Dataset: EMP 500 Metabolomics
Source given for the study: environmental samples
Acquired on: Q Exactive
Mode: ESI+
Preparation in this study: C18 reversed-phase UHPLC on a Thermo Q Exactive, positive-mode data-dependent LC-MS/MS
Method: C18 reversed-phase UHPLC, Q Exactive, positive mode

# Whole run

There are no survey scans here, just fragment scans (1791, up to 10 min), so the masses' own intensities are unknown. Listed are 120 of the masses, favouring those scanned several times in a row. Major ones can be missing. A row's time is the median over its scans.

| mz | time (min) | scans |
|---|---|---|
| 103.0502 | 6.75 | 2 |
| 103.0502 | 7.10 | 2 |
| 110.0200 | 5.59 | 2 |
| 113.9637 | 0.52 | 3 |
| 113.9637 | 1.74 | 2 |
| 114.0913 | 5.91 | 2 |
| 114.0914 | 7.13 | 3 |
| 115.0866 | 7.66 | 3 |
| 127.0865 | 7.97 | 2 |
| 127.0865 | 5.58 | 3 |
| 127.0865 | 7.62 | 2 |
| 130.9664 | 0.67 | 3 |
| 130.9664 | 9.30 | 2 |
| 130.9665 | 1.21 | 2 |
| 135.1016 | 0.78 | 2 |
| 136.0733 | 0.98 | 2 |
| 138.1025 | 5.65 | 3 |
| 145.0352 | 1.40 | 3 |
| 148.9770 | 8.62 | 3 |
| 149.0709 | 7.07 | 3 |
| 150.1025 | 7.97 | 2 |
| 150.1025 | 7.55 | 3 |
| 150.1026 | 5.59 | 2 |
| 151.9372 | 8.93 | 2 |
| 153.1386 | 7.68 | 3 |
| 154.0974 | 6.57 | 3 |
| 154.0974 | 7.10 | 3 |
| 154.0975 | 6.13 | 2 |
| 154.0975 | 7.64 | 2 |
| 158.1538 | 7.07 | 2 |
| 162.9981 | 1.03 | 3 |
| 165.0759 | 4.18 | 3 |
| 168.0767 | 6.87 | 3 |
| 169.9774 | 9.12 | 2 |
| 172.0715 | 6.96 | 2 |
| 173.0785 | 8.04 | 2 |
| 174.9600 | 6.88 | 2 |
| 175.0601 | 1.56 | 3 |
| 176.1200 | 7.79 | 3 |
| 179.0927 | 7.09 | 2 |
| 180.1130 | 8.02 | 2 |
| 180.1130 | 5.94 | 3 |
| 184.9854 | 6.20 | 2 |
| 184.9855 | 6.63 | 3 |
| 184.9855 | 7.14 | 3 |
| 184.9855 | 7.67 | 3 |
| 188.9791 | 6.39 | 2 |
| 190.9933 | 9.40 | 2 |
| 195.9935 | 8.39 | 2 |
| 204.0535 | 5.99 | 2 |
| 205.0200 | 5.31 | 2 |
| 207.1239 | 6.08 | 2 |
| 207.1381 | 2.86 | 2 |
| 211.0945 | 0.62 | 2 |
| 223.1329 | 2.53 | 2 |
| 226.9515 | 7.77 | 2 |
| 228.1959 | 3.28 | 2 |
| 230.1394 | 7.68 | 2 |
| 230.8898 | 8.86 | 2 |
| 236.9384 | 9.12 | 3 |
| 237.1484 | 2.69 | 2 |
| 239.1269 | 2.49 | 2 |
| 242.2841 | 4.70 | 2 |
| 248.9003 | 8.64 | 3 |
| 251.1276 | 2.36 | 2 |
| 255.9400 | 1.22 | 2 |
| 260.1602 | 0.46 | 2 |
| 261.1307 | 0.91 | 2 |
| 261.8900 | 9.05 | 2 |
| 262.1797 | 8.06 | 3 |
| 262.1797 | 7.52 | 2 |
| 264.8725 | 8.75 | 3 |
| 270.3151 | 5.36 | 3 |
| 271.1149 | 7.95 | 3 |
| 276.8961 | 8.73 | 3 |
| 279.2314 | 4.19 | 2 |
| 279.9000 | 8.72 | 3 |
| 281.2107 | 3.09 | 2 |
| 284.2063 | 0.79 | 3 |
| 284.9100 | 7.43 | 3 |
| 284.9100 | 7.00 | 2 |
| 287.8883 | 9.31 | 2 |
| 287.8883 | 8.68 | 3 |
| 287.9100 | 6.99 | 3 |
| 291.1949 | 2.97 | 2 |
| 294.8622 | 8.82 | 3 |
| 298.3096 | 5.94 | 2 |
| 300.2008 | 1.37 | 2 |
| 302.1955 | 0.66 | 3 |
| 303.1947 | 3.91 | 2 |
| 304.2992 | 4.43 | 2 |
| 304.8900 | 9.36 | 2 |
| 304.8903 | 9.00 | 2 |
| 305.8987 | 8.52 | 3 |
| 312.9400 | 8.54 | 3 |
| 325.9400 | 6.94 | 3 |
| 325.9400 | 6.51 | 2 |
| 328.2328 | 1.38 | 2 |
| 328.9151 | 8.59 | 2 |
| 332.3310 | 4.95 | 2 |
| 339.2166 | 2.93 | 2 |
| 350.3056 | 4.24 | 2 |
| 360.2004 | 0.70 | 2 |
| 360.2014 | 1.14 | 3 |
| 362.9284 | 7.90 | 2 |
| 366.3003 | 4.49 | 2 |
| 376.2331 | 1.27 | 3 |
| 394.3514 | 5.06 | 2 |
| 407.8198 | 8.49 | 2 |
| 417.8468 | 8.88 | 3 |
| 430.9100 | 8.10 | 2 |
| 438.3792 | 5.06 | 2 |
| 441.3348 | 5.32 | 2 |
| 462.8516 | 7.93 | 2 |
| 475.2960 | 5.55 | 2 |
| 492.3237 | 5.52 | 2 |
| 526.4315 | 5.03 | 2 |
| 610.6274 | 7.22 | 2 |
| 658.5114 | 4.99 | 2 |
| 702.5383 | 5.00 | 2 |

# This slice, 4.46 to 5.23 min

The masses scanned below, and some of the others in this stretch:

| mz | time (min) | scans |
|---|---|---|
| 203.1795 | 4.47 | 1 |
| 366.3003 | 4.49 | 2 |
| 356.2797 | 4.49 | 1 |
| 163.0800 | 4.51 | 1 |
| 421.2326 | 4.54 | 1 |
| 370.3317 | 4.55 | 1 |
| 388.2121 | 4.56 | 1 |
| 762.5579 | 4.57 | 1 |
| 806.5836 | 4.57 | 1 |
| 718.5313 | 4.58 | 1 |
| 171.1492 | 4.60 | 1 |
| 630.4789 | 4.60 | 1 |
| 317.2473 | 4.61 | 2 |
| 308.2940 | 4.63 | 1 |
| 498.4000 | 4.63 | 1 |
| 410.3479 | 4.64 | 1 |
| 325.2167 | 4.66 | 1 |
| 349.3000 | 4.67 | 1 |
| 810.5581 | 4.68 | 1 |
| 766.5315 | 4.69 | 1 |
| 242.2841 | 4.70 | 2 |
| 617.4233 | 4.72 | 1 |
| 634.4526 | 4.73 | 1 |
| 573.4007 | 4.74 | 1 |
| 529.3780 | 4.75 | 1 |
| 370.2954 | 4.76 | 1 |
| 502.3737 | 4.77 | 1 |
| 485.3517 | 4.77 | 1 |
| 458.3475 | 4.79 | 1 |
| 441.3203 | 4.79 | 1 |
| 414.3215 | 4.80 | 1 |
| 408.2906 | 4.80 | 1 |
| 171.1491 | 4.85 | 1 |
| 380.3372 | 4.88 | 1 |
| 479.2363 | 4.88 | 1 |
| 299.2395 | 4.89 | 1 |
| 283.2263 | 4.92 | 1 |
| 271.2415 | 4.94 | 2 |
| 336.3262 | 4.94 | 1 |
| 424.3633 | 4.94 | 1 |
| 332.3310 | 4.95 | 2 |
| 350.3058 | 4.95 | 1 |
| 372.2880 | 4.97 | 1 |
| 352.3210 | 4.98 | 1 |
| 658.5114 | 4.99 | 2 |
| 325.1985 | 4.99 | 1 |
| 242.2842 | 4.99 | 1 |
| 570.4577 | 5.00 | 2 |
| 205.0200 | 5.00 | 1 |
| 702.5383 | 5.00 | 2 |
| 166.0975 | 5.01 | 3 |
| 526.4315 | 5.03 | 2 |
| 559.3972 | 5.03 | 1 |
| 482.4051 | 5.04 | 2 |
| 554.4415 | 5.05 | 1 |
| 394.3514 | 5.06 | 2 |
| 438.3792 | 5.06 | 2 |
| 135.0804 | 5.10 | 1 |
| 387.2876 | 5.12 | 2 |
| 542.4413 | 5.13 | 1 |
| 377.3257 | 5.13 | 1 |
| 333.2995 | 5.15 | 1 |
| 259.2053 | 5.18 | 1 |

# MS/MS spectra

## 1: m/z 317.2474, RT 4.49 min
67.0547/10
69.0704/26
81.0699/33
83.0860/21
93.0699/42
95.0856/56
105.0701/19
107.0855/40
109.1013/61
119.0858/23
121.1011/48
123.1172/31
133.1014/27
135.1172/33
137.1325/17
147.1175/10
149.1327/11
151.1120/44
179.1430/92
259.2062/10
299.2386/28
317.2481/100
Ion formula C21H33O2+; adduct and structure open.
Fragment ions: m/z 317.2481 C21H33O2+ (precursor) | m/z 259.2062 C18H27O+ (C3H6O lost) | m/z 179.1430 C12H19O+ | m/z 151.1120 C10H15O+ | m/z 149.1327 C11H17+ | m/z 147.1175 C11H15+ | m/z 137.1325 C10H17+ | m/z 135.1172 C10H15+ | m/z 133.1014 C10H13+ | m/z 123.1172 C9H15+ | m/z 121.1011 C9H13+ | m/z 119.0858 C9H11+ | m/z 109.1013 C8H13+ | m/z 107.0855 C8H11+ | m/z 105.0701 C8H9+ | m/z 95.0856 C7H11+ | m/z 93.0699 C7H9+ | m/z 83.0860 C6H11+ | m/z 81.0699 C6H9+ | m/z 69.0704 C5H9+ | m/z 67.0547 C5H7+

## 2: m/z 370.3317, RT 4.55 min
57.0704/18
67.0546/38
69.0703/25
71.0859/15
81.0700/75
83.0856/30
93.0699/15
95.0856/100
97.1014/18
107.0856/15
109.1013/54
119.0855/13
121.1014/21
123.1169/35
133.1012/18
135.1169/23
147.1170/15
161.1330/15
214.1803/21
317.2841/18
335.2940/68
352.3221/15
C22H44NO3+; most likely C22H43NO3 as [M+H]+. No structure assigned.
Fragment ions: m/z 352.3221 C22H42NO2+ (H2O lost) | m/z 335.2940 C22H39O2+ (H2O + NH3 lost) | m/z 317.2841 C22H37O+ (2 H2O + NH3 lost) | m/z 214.1803 C12H24NO2+ | m/z 161.1330 C12H17+ | m/z 147.1170 C11H15+ | m/z 135.1169 C10H15+ | m/z 133.1012 C10H13+ | m/z 123.1169 C9H15+ | m/z 121.1014 C9H13+ | m/z 119.0855 C9H11+ | m/z 109.1013 C8H13+ | m/z 107.0856 C8H11+ | m/z 97.1014 C7H13+ | m/z 95.0856 C7H11+ | m/z 93.0699 C7H9+ | m/z 83.0856 C6H11+ | m/z 81.0700 C6H9+ | m/z 71.0859 C5H11+ | m/z 69.0703 C5H9+ | m/z 67.0546 C5H7+ | m/z 57.0704 C4H9+

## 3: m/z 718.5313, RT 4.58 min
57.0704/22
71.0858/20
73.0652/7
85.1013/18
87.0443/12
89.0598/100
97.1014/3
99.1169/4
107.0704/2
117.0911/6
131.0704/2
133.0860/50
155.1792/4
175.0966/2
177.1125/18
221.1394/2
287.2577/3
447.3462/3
C35H76NO13+; most likely C35H72O13 as [M+NH4]+. No structure assigned. Class: Organooxygen compounds.
Structure candidates for C35H72O13 [M+NH4]+, most likely first: CCCCCCCCCCCOCCOCCOCCOCCOCCOCCOCCOCCOCCOCCOCCOCCO, p=0.48 | none of these, p=0.52
Fragment ions: m/z 177.1125 C8H17O4+ | m/z 155.1792 C11H23+ | m/z 133.0860 C6H13O3+ | m/z 117.0911 C6H13O2+ | m/z 89.0598 C4H9O2+ | m/z 87.0443 C4H7O2+ | m/z 85.1013 C6H13+ | m/z 73.0652 C4H9O+ | m/z 71.0858 C5H11+ | m/z 57.0704 C4H9+

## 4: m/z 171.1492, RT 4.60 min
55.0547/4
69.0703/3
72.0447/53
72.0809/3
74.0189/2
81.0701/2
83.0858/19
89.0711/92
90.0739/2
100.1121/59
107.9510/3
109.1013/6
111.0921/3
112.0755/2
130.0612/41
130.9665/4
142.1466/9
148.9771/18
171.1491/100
C9H19N2O+; most likely C9H18N2O as [M+H]+. No structure assigned.
Fragment ions: m/z 171.1491 C9H19N2O+ (precursor) | m/z 109.1013 C8H13+ (CH6N2O lost) | m/z 100.1121 C6H14N+ (C3H5NO lost) | m/z 89.0711 C3H9N2O+ (C6H10 lost) | m/z 83.0858 C6H11+ (C3H8N2O lost) | m/z 72.0447 C3H6NO+ (C6H13N lost) | m/z 55.0547 C4H7+

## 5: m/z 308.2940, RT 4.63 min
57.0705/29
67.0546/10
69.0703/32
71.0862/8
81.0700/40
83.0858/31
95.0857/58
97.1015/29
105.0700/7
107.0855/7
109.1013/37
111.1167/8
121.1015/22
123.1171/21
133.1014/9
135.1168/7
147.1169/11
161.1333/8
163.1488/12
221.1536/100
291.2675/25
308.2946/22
Tentative composition C20H38NO+. This spectrum alone may not be enough to confirm it.
Fragment ions: m/z 308.2946 C20H38NO+ (precursor) | m/z 291.2675 C20H35O+ (NH3 lost) | m/z 163.1488 C12H19+ | m/z 161.1333 C12H17+ | m/z 147.1169 C11H15+ | m/z 135.1168 C10H15+ | m/z 133.1014 C10H13+ | m/z 123.1171 C9H15+ | m/z 121.1015 C9H13+ | m/z 111.1167 C8H15+ | m/z 109.1013 C8H13+ | m/z 107.0855 C8H11+ | m/z 105.0700 C8H9+ | m/z 97.1015 C7H13+ | m/z 95.0857 C7H11+ | m/z 83.0858 C6H11+ | m/z 81.0700 C6H9+ | m/z 71.0862 C5H11+ | m/z 69.0703 C5H9+ | m/z 67.0546 C5H7+ | m/z 57.0705 C4H9+

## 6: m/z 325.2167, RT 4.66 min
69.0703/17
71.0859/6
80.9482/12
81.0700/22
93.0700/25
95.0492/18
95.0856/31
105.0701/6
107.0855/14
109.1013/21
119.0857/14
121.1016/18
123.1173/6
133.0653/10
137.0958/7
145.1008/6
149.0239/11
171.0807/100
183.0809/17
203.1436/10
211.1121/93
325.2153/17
Ion formula C22H29O2+; adduct and structure open.
Fragment ions: m/z 325.2153 C22H29O2+ (precursor) | m/z 211.1121 C15H15O+ | m/z 203.1436 C14H19O+ | m/z 183.0809 C13H11O+ | m/z 171.0807 C12H11O+ | m/z 145.1008 C11H13+ | m/z 137.0958 C9H13O+ | m/z 133.0653 C9H9O+ | m/z 123.1173 C9H15+ | m/z 121.1016 C9H13+ | m/z 119.0857 C9H11+ | m/z 109.1013 C8H13+ | m/z 107.0855 C8H11+ | m/z 105.0701 C8H9+ | m/z 95.0856 C7H11+ | m/z 95.0492 C6H7O+ | m/z 93.0700 C7H9+ | m/z 81.0700 C6H9+ | m/z 71.0859 C5H11+ | m/z 69.0703 C5H9+

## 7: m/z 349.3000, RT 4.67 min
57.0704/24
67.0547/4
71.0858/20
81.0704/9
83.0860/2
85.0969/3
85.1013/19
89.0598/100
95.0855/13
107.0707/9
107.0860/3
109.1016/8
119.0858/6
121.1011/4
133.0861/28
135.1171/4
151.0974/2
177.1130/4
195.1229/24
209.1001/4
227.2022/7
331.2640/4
Small ions: 133.0861 C6H13O3+, 119.0858 C9H11+, 109.1016 C8H13+, 107.0707 C4H11O3+, 95.0855 C7H11+, 89.0598 C4H9O2+, 85.1013 C6H13+, 81.0704 C6H9+, 71.0858 C5H11+, 57.0704 C4H9+. Often a marker: 133.0861 (polyethylene glycol unit), 89.0598 (polyethylene glycol unit); isomers are possible. No formula scored well. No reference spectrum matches.

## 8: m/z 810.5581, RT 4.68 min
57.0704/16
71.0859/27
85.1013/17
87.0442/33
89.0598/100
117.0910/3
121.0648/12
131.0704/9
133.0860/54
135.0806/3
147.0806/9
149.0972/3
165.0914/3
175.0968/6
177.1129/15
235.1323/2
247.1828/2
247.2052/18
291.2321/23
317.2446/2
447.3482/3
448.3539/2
[M+NH4]+ of C41H76O14; a weak lead is CCCCCCCCCc1ccc(OCCOCCOCCOCCOCCOCCOCCOCCOCCOCCOCCOCCOCCO)cc1 or something close to it.
Structure candidates for C41H76O14 [M+NH4]+, most likely first: CCCCCCCCCc1ccc(OCCOCCOCCOCCOCCOCCOCCOCCOCCOCCOCCOCCOCCO)cc1, p=0.23 | CCCCCCC(C)(C)c1ccc(OCCOCCOCCOCCOCCOCCOCCOCCOCCOCCOCCOCCOCCO)cc1, p=0.05 | CCC(C)CCC(CC)c1ccc(OCCOCCOCCOCCOCCOCCOCCOCCOCCOCCOCCOCCOCCO)cc1, p=0.05 | CCCCCC(C)(CC)c1ccc(OCCOCCOCCOCCOCCOCCOCCOCCOCCOCCOCCOCCOCCO)cc1, p=0.03 | none of these, p=0.64
Fragment ions: m/z 291.2321 C19H31O2+ | m/z 247.2052 C17H27O+ | m/z 177.1129 C8H17O4+ | m/z 175.0968 C8H15O4+ | m/z 147.0806 C10H11O+ | m/z 133.0860 C6H13O3+ | m/z 131.0704 C6H11O3+ | m/z 121.0648 C8H9O+ | m/z 89.0598 C4H9O2+ | m/z 87.0442 C4H7O2+ | m/z 85.1013 C6H13+ | m/z 71.0859 C5H11+ | m/z 57.0704 C4H9+

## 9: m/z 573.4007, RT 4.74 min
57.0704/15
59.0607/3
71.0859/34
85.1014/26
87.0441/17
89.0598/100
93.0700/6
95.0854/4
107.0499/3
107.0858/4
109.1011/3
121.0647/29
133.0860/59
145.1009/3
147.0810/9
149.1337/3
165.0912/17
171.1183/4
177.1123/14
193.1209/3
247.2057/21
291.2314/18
[M+H]+ of C31H56O9; a weak lead is CCCCCCCCCc1ccc(OCCOCCOCCOCCOCCOCCOCCOCCO)cc1 or something close to it. Class: Phenol ethers.
Structure candidates for C31H56O9 [M+H]+, most likely first: CCCCCCCCCc1ccc(OCCOCCOCCOCCOCCOCCOCCOCCO)cc1, p=0.36 | CCCCCCC(C)(C)c1ccc(OCCOCCOCCOCCOCCOCCOCCOCCO)cc1, p=0.04 | CCCCC(CCCC)c1ccc(OCCOCCOCCOCCOCCOCCOCCOCCO)cc1, p=0.03 | none of these, p=0.57
Fragment ions: m/z 291.2314 C19H31O2+ | m/z 247.2057 C17H27O+ | m/z 165.0912 C10H13O2+ | m/z 147.0810 C10H11O+ | m/z 121.0647 C8H9O+ | m/z 107.0858 C8H11+ | m/z 93.0700 C7H9+ | m/z 87.0441 C4H7O2+ | m/z 85.1014 C6H13+ | m/z 71.0859 C5H11+ | m/z 57.0704 C4H9+

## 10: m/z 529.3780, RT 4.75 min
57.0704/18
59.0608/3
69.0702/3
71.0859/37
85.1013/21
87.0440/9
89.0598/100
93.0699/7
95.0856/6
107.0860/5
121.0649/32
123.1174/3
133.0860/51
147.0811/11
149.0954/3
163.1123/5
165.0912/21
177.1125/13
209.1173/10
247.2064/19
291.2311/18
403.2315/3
Small ions: 133.0860 C6H13O3+, 121.0649 C8H9O+, 95.0856 C7H11+, 93.0699 C7H9+, 89.0598 C4H9O2+, 87.0440 C4H7O2+, 85.1013 C6H13+, 71.0859 C5H11+, 57.0704 C4H9+. Often a marker: 133.0860 (polyethylene glycol unit), 89.0598 (polyethylene glycol unit); isomers are possible. No formula scored well. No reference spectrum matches.

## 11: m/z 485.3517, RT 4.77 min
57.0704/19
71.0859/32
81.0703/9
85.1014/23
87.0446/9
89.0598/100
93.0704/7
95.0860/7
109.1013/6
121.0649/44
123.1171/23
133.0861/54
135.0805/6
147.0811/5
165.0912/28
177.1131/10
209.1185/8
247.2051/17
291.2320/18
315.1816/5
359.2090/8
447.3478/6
Small ions: 135.0805 C9H11O+, 133.0861 C6H13O3+, 123.1171 C9H15+, 121.0649 C8H9O+, 109.1013 C8H13+, 95.0860 C7H11+, 93.0704 C7H9+, 89.0598 C4H9O2+, 87.0446 C4H7O2+, 85.1014 C6H13+, 81.0703 C6H9+, 71.0859 C5H11+, 57.0704 C4H9+. Often a marker: 133.0861 (polyethylene glycol unit), 89.0598 (polyethylene glycol unit); isomers are possible. No formula scored well. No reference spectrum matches.

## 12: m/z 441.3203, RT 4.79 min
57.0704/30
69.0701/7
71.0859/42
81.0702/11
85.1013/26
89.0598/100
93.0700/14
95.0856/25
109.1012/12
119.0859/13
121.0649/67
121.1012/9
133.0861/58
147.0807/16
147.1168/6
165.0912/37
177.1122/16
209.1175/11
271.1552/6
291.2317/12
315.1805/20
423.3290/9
[M+H]+ of C25H44O6; a weak lead is CCCCCCCCCc1ccc(OCCOCCOCCOCCOCCO)cc1 or something close to it.
Structure candidates for C25H44O6 [M+H]+, most likely first: CCCCCCCCCc1ccc(OCCOCCOCCOCCOCCO)cc1, p=0.28 | CCCCCCC(C)(C)c1ccc(OCCOCCOCCOCCOCCO)cc1, p=0.14 | none of these, p=0.58
Fragment ions: m/z 315.1805 C16H27O6+ | m/z 291.2317 C19H31O2+ | m/z 271.1552 C14H23O5+ | m/z 209.1175 C12H17O3+ | m/z 165.0912 C10H13O2+ | m/z 147.1168 C11H15+ | m/z 147.0807 C10H11O+ | m/z 121.1012 C9H13+ | m/z 121.0649 C8H9O+ | m/z 119.0859 C9H11+ | m/z 109.1012 C8H13+ | m/z 95.0856 C7H11+ | m/z 93.0700 C7H9+ | m/z 85.1013 C6H13+ | m/z 81.0702 C6H9+ | m/z 71.0859 C5H11+ | m/z 69.0701 C5H9+ | m/z 57.0704 C4H9+

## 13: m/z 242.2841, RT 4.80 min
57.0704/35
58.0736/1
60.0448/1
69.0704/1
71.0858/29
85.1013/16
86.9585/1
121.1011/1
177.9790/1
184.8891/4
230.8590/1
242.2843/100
Ion formula C16H36N+; adduct and structure open. Class: Organonitrogen compounds.
Fragment ions: m/z 242.2843 C16H36N+ (precursor) | m/z 85.1013 C6H13+ | m/z 71.0858 C5H11+ | m/z 57.0704 C4H9+

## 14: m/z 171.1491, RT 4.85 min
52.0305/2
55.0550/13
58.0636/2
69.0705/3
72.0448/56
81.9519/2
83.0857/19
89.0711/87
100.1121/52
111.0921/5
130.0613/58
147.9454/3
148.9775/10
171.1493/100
C9H19N2O+; most likely C9H18N2O as [M+H]+. No structure assigned.
Fragment ions: m/z 171.1493 C9H19N2O+ (precursor) | m/z 111.0921 C6H11N2+ (C3H8O lost) | m/z 100.1121 C6H14N+ (C3H5NO lost) | m/z 89.0711 C3H9N2O+ (C6H10 lost) | m/z 83.0857 C6H11+ (C3H8N2O lost) | m/z 72.0448 C3H6NO+ (C6H13N lost) | m/z 55.0550 C4H7+

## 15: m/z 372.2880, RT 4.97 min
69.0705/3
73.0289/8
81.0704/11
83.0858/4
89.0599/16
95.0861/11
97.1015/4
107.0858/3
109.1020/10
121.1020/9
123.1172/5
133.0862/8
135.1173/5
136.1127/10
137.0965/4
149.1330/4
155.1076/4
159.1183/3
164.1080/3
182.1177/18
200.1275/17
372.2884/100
Small ions: 149.1330 C11H17+, 137.0965 C9H13O+, 136.1127 C9H14N+, 135.1173 C10H15+, 133.0862 C6H13O3+, 123.1172 C9H15+, 121.1020 C9H13+, 109.1020 C8H13+, 107.0858 C8H11+, 97.1015 C7H13+, 95.0861 C7H11+, 89.0599 C4H9O2+, 83.0858 C6H11+, 81.0704 C6H9+, 73.0289 C3H5O2+, 69.0705 C5H9+. Often a marker: 133.0862 (polyethylene glycol unit), 89.0599 (polyethylene glycol unit); isomers are possible. No formula scored well. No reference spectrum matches.

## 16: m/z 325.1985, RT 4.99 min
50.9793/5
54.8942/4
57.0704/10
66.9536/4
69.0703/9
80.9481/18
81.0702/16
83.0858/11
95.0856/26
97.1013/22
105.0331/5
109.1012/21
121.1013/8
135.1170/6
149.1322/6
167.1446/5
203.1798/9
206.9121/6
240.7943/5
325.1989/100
C16H30NaO5+; most likely C16H30O5 as [M+Na]+. No structure assigned. This ion alone may not settle the call.
Fragment ions: m/z 325.1989 C16H30NaO5+ (precursor) | m/z 203.1798 C15H23+ | m/z 149.1322 C11H17+ | m/z 135.1170 C10H15+ | m/z 121.1013 C9H13+ | m/z 109.1012 C8H13+ | m/z 105.0331 C7H5O+ | m/z 97.1013 C7H13+ | m/z 95.0856 C7H11+ | m/z 83.0858 C6H11+ | m/z 81.0702 C6H9+ | m/z 69.0703 C5H9+ | m/z 57.0704 C4H9+

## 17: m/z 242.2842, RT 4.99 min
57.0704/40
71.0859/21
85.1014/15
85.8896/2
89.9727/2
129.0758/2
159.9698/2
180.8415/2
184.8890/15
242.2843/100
Ion formula C16H36N+; adduct and structure open. Class: Organonitrogen compounds.
Fragment ions: m/z 242.2843 C16H36N+ (precursor) | m/z 85.1014 C6H13+ | m/z 71.0859 C5H11+ | m/z 57.0704 C4H9+

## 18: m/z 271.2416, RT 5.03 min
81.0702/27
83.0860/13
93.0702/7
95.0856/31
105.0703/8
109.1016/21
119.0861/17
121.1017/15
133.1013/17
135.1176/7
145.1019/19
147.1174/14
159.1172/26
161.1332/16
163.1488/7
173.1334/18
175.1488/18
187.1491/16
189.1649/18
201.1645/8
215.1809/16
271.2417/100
Ion formula C20H31+; adduct and structure open.
Fragment ions: m/z 271.2417 C20H31+ (precursor) | m/z 201.1645 C15H21+ (C5H10 lost) | m/z 189.1649 C14H21+ (C6H10 lost) | m/z 187.1491 C14H19+ (C6H12 lost) | m/z 175.1488 C13H19+ (C7H12 lost) | m/z 173.1334 C13H17+ (C7H14 lost) | m/z 163.1488 C12H19+ | m/z 161.1332 C12H17+ | m/z 159.1172 C12H15+ | m/z 147.1174 C11H15+ | m/z 145.1019 C11H13+ | m/z 135.1176 C10H15+ | m/z 133.1013 C10H13+ | m/z 121.1017 C9H13+ | m/z 119.0861 C9H11+ | m/z 109.1016 C8H13+ | m/z 105.0703 C8H9+ | m/z 95.0856 C7H11+ | m/z 93.0702 C7H9+ | m/z 83.0860 C6H11+ | m/z 81.0702 C6H9+

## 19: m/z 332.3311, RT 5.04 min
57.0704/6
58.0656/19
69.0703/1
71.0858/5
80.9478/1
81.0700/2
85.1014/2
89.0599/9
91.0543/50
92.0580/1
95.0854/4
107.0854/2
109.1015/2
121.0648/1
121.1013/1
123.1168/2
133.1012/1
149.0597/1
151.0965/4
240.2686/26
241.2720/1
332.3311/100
[M]+ of C23H42N: Benzyl-dimethyl-tetradecylammonium, CCCCCCCCCCCCCC[N+](C)(C)Cc1ccccc1, or an isomer much like it. Class: Benzene and substituted derivatives.
Fragment ions: m/z 332.3311 C23H42N+ (precursor) | m/z 240.2686 C16H34N+ (C7H8 lost) | m/z 123.1168 C9H15+ | m/z 109.1015 C8H13+ | m/z 95.0854 C7H11+ | m/z 91.0543 C7H7+ | m/z 71.0858 C5H11+ | m/z 58.0656 C3H8N+ | m/z 57.0704 C4H9+

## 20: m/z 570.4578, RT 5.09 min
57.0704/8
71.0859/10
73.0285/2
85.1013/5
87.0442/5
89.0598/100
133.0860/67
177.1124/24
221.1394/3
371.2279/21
C29H64NO9+; most likely C29H60O9 as [M+NH4]+. No structure assigned.
Structure candidates for C29H60O9 [M+NH4]+, most likely first: CCCCCCCCCCCC(C)OCCOCCOCCOCCOCCOCCOCCOCCO, p=0.26 | CCCCCCCCCCCCCOCCOCCOCCOCCOCCOCCOCCOCCO, p=0.14 | CCCCCCCCCCC(CC)OCCOCCOCCOCCOCCOCCOCCOCCO (in silico), p=0.04 | CCCCCCC(CCCCCC)OCCOCCOCCOCCOCCOCCOCCOCCO (in silico), p=0.03 | none of these, p=0.53
Fragment ions: m/z 371.2279 C16H35O9+ | m/z 177.1124 C8H17O4+ | m/z 133.0860 C6H13O3+ | m/z 89.0598 C4H9O2+ | m/z 87.0442 C4H7O2+ | m/z 85.1013 C6H13+ | m/z 71.0859 C5H11+ | m/z 57.0704 C4H9+

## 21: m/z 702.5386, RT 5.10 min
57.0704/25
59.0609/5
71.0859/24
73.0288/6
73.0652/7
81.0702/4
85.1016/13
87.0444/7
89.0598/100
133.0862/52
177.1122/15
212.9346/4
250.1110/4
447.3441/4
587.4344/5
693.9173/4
C35H76NO12+; most likely C35H72O12 as [M+NH4]+. No structure assigned. Class: Organooxygen compounds.
Fragment ions: m/z 177.1122 C8H17O4+ | m/z 133.0862 C6H13O3+ | m/z 89.0598 C4H9O2+ | m/z 87.0444 C4H7O2+ | m/z 85.1016 C6H13+ | m/z 73.0652 C4H9O+ | m/z 73.0288 C3H5O2+ | m/z 71.0859 C5H11+ | m/z 57.0704 C4H9+

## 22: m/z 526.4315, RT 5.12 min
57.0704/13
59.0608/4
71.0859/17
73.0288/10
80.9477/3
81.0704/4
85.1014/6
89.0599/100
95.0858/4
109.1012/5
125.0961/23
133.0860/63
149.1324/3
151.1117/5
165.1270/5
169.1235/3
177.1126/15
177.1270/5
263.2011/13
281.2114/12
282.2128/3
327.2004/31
C27H60NO8+; most likely C27H56O8 as [M+NH4]+. No structure assigned.
Structure candidates for C27H56O8 [M+NH4]+, most likely first: CCCCCCCCCCCCCOCCOCCOCCOCCOCCOCCOCCO, p=0.19 | CCCCCCCCCCCC(C)OCCOCCOCCOCCOCCOCCOCCO (in silico), p=0.10 | none of these, p=0.71
Fragment ions: m/z 327.2004 C14H31O8+ | m/z 281.2114 C17H29O3+ | m/z 263.2011 C17H27O2+ | m/z 177.1270 C12H17O+ | m/z 165.1270 C11H17O+ | m/z 151.1117 C10H15O+ | m/z 125.0961 C8H13O+ | m/z 109.1012 C8H13+ | m/z 95.0858 C7H11+ | m/z 85.1014 C6H13+ | m/z 73.0288 C3H5O2+ | m/z 71.0859 C5H11+ | m/z 57.0704 C4H9+

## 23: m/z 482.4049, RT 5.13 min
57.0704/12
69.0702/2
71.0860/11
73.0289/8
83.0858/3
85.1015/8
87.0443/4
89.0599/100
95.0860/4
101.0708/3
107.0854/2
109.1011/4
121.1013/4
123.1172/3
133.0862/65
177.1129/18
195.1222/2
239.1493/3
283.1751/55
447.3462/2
C25H56NO7+; most likely C25H52O7 as [M+NH4]+. No structure assigned. Class: Organooxygen compounds.
Structure candidates for C25H52O7 [M+NH4]+, most likely first: CCCCCCCCCCCCCOCCOCCOCCOCCOCCOCCO, p=0.28 | CCCCCCCCCCCC(C)OCCOCCOCCOCCOCCOCCO (in silico), p=0.06 | none of these, p=0.66
Fragment ions: m/z 283.1751 C12H27O7+ | m/z 109.1011 C8H13+ | m/z 85.1015 C6H13+ | m/z 73.0289 C3H5O2+ | m/z 71.0860 C5H11+ | m/z 57.0704 C4H9+

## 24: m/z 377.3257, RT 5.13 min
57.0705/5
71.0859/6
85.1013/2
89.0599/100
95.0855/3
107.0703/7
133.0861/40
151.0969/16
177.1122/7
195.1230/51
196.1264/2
[M+H]+ of C21H44O5; a weak lead is 2-[2-[2-(2-tridecoxyethoxy)ethoxy]ethoxy]ethanol, CCCCCCCCCCCCCOCCOCCOCCOCCO or something close to it. Class: Organooxygen compounds.
Fragment ions: m/z 195.1230 C8H19O5+ | m/z 151.0969 C6H15O4+ | m/z 107.0703 C4H11O3+ | m/z 71.0859 C5H11+ | m/z 57.0705 C4H9+

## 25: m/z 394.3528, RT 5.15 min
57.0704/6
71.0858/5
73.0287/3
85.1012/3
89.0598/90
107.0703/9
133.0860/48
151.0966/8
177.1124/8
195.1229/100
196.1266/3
Elutes with scan 24, and the two masses fit one molecule, C21H44O5, as [M+H]+ there and [M+NH4]+ here. That would make the ion C21H48NO5+.
Structure candidates for C21H44O5 [M+NH4]+, most likely first: 2-[2-[2-(2-tridecoxyethoxy)ethoxy]ethoxy]ethanol, CCCCCCCCCCCCCOCCOCCOCCOCCO, p=0.13 | 2-[2-[2-(2-tridecan-7-yloxyethoxy)ethoxy]ethoxy]ethanol, CCCCCCC(CCCCCC)OCCOCCOCCOCCO, p=0.06 | CCCCCCCCCCCC(C)OCCOCCOCCOCCO (in silico), p=0.04 | none of these, p=0.77
Fragment ions: m/z 195.1229 C8H19O5+ | m/z 151.0966 C6H15O4+ | m/z 107.0703 C4H11O3+ | m/z 71.0858 C5H11+ | m/z 57.0704 C4H9+

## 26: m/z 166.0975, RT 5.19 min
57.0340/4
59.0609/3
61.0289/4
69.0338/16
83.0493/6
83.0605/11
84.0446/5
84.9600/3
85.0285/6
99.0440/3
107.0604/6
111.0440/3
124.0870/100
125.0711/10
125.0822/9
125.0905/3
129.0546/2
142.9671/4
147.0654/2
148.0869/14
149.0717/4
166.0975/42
C8H12N3O+; most likely C8H11N3O as [M+H]+. No structure assigned.
Structure candidates for C8H11N3O [M+H]+, most likely first: N-(2,5-dimethylpyrimidin-4-yl)acetamide, CC(=O)Nc1nc(C)ncc1C (in silico), p=0.09 | CC(=O)Nc1cnc(C)nc1C (in silico), p=0.04 | CC(=O)Nc1nc(C)cnc1C (in silico), p=0.04 | none of these, p=0.83
Fragment ions: m/z 166.0975 C8H12N3O+ (precursor) | m/z 149.0717 C8H9N2O+ (NH3 lost) | m/z 148.0869 C8H10N3+ (H2O lost) | m/z 125.0711 C6H9N2O+ (C2H3N lost) | m/z 124.0870 C6H10N3+ (C2H2O lost) | m/z 107.0604 C6H7N2+ (C2H5NO lost) | m/z 84.0446 C4H6NO+ (C4H6N2 lost) | m/z 83.0605 C4H7N2+ (C4H5NO lost) | m/z 83.0493 C5H7O+ (C3H5N3 lost) | m/z 69.0338 C4H5O+ (C4H7N3 lost) | m/z 57.0340 C3H5O+

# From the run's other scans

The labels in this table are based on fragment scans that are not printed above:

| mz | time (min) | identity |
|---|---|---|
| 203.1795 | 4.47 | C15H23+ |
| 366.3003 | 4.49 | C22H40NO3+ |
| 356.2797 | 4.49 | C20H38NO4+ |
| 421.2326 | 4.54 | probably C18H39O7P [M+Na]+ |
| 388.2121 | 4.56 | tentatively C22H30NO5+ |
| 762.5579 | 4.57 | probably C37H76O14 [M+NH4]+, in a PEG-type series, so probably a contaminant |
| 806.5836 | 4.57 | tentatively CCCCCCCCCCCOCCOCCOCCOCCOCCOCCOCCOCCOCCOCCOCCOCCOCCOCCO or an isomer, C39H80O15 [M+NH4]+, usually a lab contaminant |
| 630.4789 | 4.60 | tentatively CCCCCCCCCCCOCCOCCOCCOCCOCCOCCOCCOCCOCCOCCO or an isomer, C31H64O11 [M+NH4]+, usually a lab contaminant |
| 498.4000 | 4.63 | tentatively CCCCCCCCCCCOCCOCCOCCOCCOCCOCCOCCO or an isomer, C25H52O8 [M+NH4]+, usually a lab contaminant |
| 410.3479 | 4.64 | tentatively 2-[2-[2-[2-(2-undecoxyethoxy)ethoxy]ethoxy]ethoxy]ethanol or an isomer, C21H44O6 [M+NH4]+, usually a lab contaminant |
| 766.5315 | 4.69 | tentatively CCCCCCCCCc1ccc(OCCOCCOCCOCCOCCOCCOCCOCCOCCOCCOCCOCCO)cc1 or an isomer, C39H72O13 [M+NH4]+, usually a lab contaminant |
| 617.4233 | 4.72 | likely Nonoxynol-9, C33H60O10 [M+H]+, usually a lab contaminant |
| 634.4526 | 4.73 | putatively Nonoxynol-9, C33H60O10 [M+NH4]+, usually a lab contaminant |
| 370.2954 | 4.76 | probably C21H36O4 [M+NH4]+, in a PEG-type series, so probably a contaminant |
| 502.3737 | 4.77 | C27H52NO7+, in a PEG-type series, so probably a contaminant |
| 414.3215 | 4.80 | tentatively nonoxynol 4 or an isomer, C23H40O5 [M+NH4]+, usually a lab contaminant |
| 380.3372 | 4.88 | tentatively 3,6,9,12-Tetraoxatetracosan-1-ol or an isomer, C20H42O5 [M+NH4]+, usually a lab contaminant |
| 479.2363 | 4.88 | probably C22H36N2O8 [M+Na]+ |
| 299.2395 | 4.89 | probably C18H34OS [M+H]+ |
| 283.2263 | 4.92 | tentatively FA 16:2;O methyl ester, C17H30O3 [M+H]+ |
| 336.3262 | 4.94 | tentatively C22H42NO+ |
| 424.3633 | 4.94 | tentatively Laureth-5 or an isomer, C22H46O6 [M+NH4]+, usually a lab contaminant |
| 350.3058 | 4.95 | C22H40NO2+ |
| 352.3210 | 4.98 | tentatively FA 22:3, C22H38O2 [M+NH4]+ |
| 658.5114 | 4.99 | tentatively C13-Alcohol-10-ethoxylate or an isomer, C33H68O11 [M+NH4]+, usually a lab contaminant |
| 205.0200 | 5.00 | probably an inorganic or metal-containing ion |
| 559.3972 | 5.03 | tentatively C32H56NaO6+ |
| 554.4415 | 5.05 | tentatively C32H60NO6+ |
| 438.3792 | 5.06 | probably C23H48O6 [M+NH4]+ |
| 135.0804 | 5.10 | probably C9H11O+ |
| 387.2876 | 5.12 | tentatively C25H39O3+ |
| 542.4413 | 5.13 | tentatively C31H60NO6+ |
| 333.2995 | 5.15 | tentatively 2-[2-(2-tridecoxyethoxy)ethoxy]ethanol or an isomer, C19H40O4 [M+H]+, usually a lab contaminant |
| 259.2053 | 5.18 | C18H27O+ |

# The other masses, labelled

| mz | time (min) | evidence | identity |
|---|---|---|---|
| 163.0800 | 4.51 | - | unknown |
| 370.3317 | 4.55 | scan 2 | probably C22H43NO3 [M+H]+ |
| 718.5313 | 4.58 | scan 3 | probably C35H72O13 [M+NH4]+, in a PEG-type series, so probably a contaminant |
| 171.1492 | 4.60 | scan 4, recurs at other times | probably C9H18N2O [M+H]+ (perhaps background, or a peak's tail) |
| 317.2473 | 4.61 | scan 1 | C21H33O2+ |
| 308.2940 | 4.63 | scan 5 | tentatively C20H38NO+ |
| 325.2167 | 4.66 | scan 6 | C22H29O2+ |
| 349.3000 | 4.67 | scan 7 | unknown |
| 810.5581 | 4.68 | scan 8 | tentatively CCCCCCCCCc1ccc(OCCOCCOCCOCCOCCOCCOCCOCCOCCOCCOCCOCCOCCO)cc1 or an isomer, C41H76O14 [M+NH4]+, usually a lab contaminant |
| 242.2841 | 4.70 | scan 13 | C16H36N+ |
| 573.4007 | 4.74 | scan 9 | tentatively CCCCCCCCCc1ccc(OCCOCCOCCOCCOCCOCCOCCOCCO)cc1 or an isomer, C31H56O9 [M+H]+, usually a lab contaminant |
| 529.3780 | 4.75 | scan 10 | unknown |
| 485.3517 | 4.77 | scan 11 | unknown |
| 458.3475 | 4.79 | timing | probably [M+NH4]+ of the molecule that gives 441.3203 (tentatively CCCCCCCCCc1ccc(OCCOCCOCCOCCOCCO)cc1 or an isomer), usually a lab contaminant |
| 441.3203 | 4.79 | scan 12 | tentatively CCCCCCCCCc1ccc(OCCOCCOCCOCCOCCO)cc1 or an isomer, C25H44O6 [M+H]+, usually a lab contaminant |
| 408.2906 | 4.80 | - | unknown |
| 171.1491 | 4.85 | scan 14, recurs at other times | probably C9H18N2O [M+H]+ (perhaps background, or a peak's tail) |
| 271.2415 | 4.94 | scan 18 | C20H31+ |
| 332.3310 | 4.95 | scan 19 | Benzyl-dimethyl-tetradecylammonium or an isomer, C23H42N [M]+, usually a lab contaminant |
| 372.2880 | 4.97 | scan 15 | unknown |
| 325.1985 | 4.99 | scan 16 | probably C16H30O5 [M+Na]+ |
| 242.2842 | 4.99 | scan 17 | C16H36N+ |
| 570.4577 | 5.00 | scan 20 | probably C29H60O9 [M+NH4]+ |
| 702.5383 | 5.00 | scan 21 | probably C35H72O12 [M+NH4]+ |
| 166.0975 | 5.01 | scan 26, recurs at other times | probably C8H11N3O [M+H]+ (perhaps background, or a peak's tail) |
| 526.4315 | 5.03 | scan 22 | probably C27H56O8 [M+NH4]+ |
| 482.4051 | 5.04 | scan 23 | probably C25H52O7 [M+NH4]+ |
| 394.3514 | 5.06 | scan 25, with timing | probably [M+NH4]+ of the molecule that gives 377.3257 (C21H44O5), usually a lab contaminant |
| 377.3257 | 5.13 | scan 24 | tentatively 2-[2-[2-(2-tridecoxyethoxy)ethoxy]ethoxy]ethanol or an isomer, C21H44O5 [M+H]+, usually a lab contaminant |

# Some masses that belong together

- At 4.79 min, 2 masses probably come from one molecule, tentatively CCCCCCCCCc1ccc(OCCOCCOCCOCCOCCO)cc1 or an isomer (C25H44O6), usually a lab contaminant: 441.3203 [M+H]+ and 458.3475 [M+NH4]+.
- At 5.13 min, 2 masses probably come from one molecule, tentatively 2-[2-[2-(2-tridecoxyethoxy)ethoxy]ethoxy]ethanol or an isomer (C21H44O5), usually a lab contaminant: 377.3257 [M+H]+ and 394.3514 [M+NH4]+.